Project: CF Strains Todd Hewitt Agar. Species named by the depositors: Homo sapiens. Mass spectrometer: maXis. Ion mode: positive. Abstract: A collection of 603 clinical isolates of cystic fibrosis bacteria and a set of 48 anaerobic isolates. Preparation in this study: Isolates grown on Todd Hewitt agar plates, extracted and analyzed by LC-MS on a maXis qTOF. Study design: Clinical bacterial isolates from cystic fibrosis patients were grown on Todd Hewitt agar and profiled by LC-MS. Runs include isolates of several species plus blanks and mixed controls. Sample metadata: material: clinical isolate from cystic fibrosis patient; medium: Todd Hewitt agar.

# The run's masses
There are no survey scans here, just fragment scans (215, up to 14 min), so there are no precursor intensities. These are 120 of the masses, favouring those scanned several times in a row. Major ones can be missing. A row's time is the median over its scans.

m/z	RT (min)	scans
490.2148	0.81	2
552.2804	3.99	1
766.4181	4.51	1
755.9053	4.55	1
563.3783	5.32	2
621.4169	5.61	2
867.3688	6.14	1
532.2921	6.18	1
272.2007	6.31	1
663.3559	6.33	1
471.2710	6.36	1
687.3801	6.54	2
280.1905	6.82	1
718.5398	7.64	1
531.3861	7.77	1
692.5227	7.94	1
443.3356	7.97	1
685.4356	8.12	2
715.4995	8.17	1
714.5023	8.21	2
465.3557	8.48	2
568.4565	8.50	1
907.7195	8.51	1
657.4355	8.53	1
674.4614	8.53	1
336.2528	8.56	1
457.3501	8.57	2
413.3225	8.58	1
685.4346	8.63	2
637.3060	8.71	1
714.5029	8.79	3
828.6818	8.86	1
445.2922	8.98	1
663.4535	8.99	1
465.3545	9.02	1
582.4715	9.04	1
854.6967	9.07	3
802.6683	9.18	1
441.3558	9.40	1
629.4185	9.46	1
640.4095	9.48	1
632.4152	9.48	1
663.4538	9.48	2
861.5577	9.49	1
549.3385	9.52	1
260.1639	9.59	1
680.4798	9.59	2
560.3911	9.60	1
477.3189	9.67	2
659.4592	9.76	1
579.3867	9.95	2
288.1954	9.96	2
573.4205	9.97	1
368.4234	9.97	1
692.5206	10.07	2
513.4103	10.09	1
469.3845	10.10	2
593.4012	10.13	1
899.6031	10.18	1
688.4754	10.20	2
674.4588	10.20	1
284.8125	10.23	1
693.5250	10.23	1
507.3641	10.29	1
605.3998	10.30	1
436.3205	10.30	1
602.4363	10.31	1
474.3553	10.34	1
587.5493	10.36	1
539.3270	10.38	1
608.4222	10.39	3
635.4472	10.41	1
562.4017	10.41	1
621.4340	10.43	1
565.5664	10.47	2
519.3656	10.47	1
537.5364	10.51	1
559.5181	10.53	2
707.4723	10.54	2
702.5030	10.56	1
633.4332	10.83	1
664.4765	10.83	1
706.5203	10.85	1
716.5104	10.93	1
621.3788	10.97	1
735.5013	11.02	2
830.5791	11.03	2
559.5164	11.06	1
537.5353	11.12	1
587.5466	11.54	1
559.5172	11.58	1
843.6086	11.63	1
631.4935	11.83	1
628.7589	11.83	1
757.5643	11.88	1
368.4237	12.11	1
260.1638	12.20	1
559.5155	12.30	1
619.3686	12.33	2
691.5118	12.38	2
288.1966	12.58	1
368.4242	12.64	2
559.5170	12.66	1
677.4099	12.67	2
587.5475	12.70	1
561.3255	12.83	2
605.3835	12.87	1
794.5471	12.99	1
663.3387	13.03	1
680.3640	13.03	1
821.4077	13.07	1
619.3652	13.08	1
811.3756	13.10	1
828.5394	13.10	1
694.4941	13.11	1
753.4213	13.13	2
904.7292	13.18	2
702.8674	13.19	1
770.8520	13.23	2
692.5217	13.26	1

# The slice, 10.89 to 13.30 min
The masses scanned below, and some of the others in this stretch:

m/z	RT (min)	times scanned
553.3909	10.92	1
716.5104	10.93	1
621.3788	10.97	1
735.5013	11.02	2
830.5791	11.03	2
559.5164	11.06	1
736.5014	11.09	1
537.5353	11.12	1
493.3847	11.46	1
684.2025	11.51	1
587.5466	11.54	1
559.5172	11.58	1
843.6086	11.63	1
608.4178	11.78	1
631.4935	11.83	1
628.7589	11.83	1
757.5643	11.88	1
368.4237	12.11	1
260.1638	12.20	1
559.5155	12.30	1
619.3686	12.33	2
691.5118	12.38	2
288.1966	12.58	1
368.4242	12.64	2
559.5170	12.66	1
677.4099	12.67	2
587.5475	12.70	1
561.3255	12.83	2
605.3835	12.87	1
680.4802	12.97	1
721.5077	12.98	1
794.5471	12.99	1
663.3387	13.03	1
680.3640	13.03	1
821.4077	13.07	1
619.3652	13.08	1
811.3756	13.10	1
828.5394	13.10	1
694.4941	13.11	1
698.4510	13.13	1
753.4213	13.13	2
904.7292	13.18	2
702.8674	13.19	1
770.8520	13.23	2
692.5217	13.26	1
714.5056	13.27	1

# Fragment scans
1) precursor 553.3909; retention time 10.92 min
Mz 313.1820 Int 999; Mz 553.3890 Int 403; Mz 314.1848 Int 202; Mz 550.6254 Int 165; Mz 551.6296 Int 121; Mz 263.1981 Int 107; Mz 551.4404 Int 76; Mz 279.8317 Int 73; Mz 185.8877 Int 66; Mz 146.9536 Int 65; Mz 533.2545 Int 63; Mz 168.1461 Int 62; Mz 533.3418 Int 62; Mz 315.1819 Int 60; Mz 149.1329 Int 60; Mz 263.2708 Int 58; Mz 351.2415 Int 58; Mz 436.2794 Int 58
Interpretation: Best ion formula, uncertain: C33H54NaO5+. A better scan would help confirm this.

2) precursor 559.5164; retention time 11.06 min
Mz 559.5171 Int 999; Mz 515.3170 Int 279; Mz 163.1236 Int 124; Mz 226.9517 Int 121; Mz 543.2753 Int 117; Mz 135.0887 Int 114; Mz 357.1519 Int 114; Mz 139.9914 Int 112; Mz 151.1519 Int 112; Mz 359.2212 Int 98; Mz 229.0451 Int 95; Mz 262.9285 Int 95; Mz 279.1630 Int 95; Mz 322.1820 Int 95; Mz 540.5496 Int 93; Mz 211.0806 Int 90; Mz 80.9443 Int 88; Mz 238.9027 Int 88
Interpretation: Best ion formula, uncertain: C34H68N2NaO2+. This ion alone may not settle the call.

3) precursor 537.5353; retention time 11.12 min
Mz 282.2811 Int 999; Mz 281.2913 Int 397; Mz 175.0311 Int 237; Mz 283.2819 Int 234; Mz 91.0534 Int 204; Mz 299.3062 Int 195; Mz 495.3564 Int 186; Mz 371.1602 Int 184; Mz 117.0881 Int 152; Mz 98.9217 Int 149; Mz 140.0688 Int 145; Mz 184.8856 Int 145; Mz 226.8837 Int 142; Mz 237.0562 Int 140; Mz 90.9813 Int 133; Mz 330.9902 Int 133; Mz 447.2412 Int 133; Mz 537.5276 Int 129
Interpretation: Best ion formula, uncertain: C34H69N2O2+. Much of the strong signal is not assigned to this ion.

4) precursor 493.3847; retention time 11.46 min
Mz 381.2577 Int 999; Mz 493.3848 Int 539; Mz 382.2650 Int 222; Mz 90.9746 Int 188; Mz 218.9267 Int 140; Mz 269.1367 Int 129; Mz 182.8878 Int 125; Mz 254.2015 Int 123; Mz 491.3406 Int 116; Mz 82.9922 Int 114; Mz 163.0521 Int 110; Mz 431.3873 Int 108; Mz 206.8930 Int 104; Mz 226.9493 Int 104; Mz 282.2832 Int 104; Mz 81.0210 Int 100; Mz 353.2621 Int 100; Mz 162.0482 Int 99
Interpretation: C28H54NaO5+; most likely C28H54O5 as [M+Na]+. No structure assigned. A better scan would help confirm this.
Assigned peaks: 353.2621 = C19H38NaO4+; 381.2577 = C20H38NaO5+; 431.3873 = C27H52NaO2+ (CH2O3 lost); 493.3848 = precursor
Structure candidates for C28H54O5 [M+Na]+, most likely first: 0.15 2-ethylhexyl 6-[6-(2-ethylhexoxy)-6-oxohexoxy]hexanoate, CCCCC(CC)COC(=O)CCCCCOCCCCCC(=O)OCC(CC)CCCC; 0.85 not listed

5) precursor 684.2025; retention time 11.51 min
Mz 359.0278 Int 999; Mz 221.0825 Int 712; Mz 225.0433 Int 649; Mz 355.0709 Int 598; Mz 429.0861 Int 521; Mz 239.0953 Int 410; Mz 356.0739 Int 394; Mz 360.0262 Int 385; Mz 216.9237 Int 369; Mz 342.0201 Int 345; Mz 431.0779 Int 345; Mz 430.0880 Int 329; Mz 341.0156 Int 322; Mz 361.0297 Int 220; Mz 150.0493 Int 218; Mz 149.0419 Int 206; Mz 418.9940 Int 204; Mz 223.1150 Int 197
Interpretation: Likely siloxane background ion. A better scan would help confirm this.

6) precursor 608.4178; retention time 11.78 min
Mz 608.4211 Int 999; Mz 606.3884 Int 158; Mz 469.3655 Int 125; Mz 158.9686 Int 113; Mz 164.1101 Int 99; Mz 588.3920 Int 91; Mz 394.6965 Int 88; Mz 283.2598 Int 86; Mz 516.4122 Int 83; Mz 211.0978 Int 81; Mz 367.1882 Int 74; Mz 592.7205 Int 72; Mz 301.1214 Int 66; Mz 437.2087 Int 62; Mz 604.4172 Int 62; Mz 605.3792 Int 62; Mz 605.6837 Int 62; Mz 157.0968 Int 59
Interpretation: Best ion formula, uncertain: C38H55N3NaO2+. This ion alone may not settle the call.

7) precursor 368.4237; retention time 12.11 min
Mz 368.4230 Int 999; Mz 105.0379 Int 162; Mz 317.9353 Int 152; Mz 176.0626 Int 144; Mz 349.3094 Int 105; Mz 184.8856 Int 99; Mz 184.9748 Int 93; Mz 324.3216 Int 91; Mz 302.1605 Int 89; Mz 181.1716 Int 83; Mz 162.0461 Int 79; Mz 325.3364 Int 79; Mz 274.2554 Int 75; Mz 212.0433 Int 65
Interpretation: Best ion formula, uncertain: C25H54N+. A better scan would help confirm this.

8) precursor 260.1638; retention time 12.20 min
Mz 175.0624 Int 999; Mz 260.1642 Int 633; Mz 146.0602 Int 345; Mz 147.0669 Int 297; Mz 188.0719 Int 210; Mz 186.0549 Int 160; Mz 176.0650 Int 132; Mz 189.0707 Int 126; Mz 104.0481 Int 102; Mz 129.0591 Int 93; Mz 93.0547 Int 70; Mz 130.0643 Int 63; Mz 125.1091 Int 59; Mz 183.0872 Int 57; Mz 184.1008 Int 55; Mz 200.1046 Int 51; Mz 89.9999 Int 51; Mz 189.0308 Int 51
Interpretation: [M+H]+ of C16H21NO2; a weak lead is 2-heptyl-3-hydroxy-4(1H)-Quinolone, CCCCCCCc1nc2ccccc2c(O)c1O or something close to it. Class: Quinolines and derivatives.
Assigned peaks: 104.0481 = C7H6N+; 130.0643 = C9H8N+; 146.0602 = C9H8NO+; 200.1046 = C13H14NO+ (C3H8O lost); 260.1642 = precursor
Structure candidates for C16H21NO2 [M+H]+, most likely first: 0.41 2-heptyl-3-hydroxy-4(1H)-Quinolone, CCCCCCCc1nc2ccccc2c(O)c1O; 0.59 not listed

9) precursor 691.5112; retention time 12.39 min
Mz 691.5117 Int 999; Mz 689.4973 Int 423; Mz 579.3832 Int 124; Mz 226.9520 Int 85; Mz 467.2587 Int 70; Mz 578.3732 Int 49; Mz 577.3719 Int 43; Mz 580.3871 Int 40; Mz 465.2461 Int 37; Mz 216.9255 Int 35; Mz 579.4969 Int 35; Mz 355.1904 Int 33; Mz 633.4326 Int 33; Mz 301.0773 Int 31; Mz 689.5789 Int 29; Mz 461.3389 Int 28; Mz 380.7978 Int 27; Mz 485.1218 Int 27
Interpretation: Best ion formula, uncertain: C39H72NaO8+. This ion alone may not settle the call.

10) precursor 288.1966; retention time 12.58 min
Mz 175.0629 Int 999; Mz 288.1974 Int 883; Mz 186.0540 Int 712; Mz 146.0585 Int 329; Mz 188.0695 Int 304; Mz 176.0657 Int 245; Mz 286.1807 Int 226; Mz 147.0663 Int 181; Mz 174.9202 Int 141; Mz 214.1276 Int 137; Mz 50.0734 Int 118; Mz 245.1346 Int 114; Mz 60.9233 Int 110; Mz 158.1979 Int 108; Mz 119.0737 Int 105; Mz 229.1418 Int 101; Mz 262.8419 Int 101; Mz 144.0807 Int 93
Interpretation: Ion formula C18H26NO2+; adduct and structure open.

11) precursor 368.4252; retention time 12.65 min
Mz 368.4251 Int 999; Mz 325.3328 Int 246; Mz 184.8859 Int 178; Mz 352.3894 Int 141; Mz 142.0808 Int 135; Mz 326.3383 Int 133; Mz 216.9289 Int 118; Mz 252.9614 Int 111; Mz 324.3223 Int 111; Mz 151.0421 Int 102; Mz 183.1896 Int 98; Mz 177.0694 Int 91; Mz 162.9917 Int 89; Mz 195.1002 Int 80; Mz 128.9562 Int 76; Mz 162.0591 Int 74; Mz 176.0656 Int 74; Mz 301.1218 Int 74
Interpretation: Best ion formula, uncertain: C25H54N+. Much of the strong signal is not assigned to this ion.

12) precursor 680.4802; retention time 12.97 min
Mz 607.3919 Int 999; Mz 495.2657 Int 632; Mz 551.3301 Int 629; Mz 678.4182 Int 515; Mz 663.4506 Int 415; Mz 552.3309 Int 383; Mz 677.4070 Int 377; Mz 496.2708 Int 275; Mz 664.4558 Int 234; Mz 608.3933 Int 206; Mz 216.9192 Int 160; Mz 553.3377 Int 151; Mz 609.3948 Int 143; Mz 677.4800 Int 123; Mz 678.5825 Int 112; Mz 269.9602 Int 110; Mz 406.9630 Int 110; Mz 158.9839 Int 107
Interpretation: Likely Tris(2,4-di-tert-butylphenyl)phosphate, CC(C)(C)c1ccc(OP(=O)(Oc2ccc(C(C)(C)C)cc2C(C)(C)C)Oc2ccc(C(C)(C)C)cc2C(C)(C)C)c(C(C)(C)C)c1 (C42H63O4P, [M+NH4]+). Class: Organic phosphoric acids and derivatives.
Assigned peaks: 158.9839 = C5H4O4P+; 495.2657 = C30H40O4P+; 551.3301 = C34H48O4P+; 553.3377 = C34H50O4P+; 607.3919 = C38H56O4P+ (C4H11N lost); 663.4506 = C42H64O4P+ (NH3 lost)
Structure candidates for C42H63O4P [M+NH4]+, most likely first: 0.78 Tris(2,4-di-tert-butylphenyl)phosphate, CC(C)(C)c1ccc(OP(=O)(Oc2ccc(C(C)(C)C)cc2C(C)(C)C)Oc2ccc(C(C)(C)C)cc2C(C)(C)C)c(C(C)(C)C)c1; 0.22 not listed

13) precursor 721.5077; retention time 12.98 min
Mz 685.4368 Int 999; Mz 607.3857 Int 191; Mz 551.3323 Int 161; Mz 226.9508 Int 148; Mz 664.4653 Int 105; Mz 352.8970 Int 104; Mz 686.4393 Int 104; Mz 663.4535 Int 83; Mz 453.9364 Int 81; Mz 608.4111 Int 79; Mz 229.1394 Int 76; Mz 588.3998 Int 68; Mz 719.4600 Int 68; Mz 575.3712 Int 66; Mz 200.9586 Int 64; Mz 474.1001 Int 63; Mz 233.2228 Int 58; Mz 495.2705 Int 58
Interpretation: Best ion formula, uncertain: C44H70N2O4P+. This ion alone may not settle the call. Much of the strong signal is not assigned to this ion.

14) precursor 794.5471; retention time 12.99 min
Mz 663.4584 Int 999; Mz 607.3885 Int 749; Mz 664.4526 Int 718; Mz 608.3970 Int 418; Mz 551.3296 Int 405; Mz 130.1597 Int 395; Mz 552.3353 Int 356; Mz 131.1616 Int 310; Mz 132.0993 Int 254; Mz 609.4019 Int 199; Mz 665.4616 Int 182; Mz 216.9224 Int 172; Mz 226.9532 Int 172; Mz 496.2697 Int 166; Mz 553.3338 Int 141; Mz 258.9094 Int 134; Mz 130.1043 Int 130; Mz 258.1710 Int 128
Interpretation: By mass alone: 130.1597 C8H20N+. No confident formula. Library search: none.

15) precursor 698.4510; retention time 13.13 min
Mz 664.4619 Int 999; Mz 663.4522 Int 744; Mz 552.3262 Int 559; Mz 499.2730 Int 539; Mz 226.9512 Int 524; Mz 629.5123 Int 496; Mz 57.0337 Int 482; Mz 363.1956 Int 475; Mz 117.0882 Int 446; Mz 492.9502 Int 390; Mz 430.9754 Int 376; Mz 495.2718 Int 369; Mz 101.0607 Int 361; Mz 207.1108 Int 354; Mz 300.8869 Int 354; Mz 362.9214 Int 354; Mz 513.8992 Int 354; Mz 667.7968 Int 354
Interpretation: Mass differences fit H2S to 664.4619. By mass alone: 101.0607 C5H9O2+, 57.0337 C3H5O+. No confident formula. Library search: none.

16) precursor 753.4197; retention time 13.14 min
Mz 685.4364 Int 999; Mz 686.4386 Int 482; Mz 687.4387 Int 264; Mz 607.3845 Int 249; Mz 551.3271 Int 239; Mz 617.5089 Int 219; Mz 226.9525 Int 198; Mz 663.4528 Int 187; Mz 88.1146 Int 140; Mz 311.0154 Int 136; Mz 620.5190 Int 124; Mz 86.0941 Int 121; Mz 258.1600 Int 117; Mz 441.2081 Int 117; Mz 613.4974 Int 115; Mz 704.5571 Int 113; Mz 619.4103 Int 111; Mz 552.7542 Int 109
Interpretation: No confident formula. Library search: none.

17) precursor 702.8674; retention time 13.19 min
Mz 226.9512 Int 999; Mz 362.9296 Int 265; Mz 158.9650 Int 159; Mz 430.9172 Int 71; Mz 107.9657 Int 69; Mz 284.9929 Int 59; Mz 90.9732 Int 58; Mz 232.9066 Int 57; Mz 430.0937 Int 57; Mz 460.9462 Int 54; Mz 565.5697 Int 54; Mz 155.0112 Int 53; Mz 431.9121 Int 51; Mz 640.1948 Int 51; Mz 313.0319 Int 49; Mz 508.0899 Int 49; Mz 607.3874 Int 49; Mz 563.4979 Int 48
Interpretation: Likely salt cluster ion. A better scan would help confirm this.

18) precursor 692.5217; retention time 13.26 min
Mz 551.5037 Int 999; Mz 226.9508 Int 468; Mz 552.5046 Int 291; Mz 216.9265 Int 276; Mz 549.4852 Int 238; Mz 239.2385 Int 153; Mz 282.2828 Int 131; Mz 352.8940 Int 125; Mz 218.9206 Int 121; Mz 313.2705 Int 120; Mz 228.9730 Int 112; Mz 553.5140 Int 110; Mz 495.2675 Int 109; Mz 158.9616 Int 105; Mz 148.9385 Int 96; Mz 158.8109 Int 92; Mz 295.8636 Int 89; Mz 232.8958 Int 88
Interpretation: [M+H]+ of PE 32:0, C37H74NO8P (rule-based lipid annotation). Only the total of carbons and double bonds is known.
Assigned peaks: 313.2705 = C19H37O3+; 549.4852 = C35H65O4+; 551.5037 = C35H67O4+; 553.5140 = C35H69O4+

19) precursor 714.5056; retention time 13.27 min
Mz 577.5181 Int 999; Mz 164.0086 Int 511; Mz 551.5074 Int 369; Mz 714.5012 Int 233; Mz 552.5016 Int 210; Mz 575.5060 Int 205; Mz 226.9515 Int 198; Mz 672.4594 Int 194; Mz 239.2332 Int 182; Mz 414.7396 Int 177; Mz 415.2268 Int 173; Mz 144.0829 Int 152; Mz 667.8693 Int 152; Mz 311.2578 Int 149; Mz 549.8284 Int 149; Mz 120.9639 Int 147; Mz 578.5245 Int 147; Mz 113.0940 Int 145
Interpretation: Elutes with scan 18, and together they fit one molecule, C37H74NO8P, as [M+H]+ there and [M+Na]+ here. The ion is then C37H74NNaO8P+.

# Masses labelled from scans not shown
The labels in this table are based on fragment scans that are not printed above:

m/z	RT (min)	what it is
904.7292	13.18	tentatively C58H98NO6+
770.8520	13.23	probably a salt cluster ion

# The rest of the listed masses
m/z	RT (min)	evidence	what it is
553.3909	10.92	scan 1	tentatively C33H54NaO5+
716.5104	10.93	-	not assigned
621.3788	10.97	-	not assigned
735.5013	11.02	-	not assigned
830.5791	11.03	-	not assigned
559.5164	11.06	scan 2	tentatively C34H68N2NaO2+
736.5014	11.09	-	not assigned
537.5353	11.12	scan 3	tentatively C34H69N2O2+ (the spectrum may be mixed)
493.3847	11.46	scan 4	probably C28H54O5 [M+Na]+
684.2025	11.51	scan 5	probably a siloxane background ion
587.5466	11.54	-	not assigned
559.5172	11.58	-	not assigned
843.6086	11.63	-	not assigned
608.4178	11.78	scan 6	tentatively C38H55N3NaO2+
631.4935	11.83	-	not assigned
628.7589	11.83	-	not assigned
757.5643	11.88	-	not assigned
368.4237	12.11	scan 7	tentatively C25H54N+
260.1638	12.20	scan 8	tentatively 2-heptyl-3-hydroxy-4(1H)-Quinolone or an isomer, C16H21NO2 [M+H]+
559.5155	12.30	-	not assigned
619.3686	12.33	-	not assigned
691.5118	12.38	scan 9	tentatively C39H72NaO8+
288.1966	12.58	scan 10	probably C18H26NO2+
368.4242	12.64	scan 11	tentatively C25H54N+ (the spectrum may be mixed)
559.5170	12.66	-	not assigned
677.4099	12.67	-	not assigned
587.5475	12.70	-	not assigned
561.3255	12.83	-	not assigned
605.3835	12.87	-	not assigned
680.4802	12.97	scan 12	likely Tris(2,4-di-tert-butylphenyl)phosphate, C42H63O4P [M+NH4]+, usually a lab contaminant
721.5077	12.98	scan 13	tentatively C44H70N2O4P+ (the spectrum may be mixed)
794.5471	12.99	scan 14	not assigned
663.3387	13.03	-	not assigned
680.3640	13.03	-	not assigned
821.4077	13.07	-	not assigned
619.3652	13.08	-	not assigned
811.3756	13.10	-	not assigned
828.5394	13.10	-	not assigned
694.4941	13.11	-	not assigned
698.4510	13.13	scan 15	not assigned
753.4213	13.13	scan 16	not assigned
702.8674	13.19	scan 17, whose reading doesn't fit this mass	not assigned
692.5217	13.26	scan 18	PE 32:0, C37H74NO8P [M+H]+
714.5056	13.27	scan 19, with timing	probably [M+Na]+ of the molecule that gives 692.5217 (PE 32:0)

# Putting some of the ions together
- At 13.26 min, 2 masses probably come from one molecule, PE 32:0 (C37H74NO8P): 692.5217 [M+H]+ and 714.5056 [M+Na]+.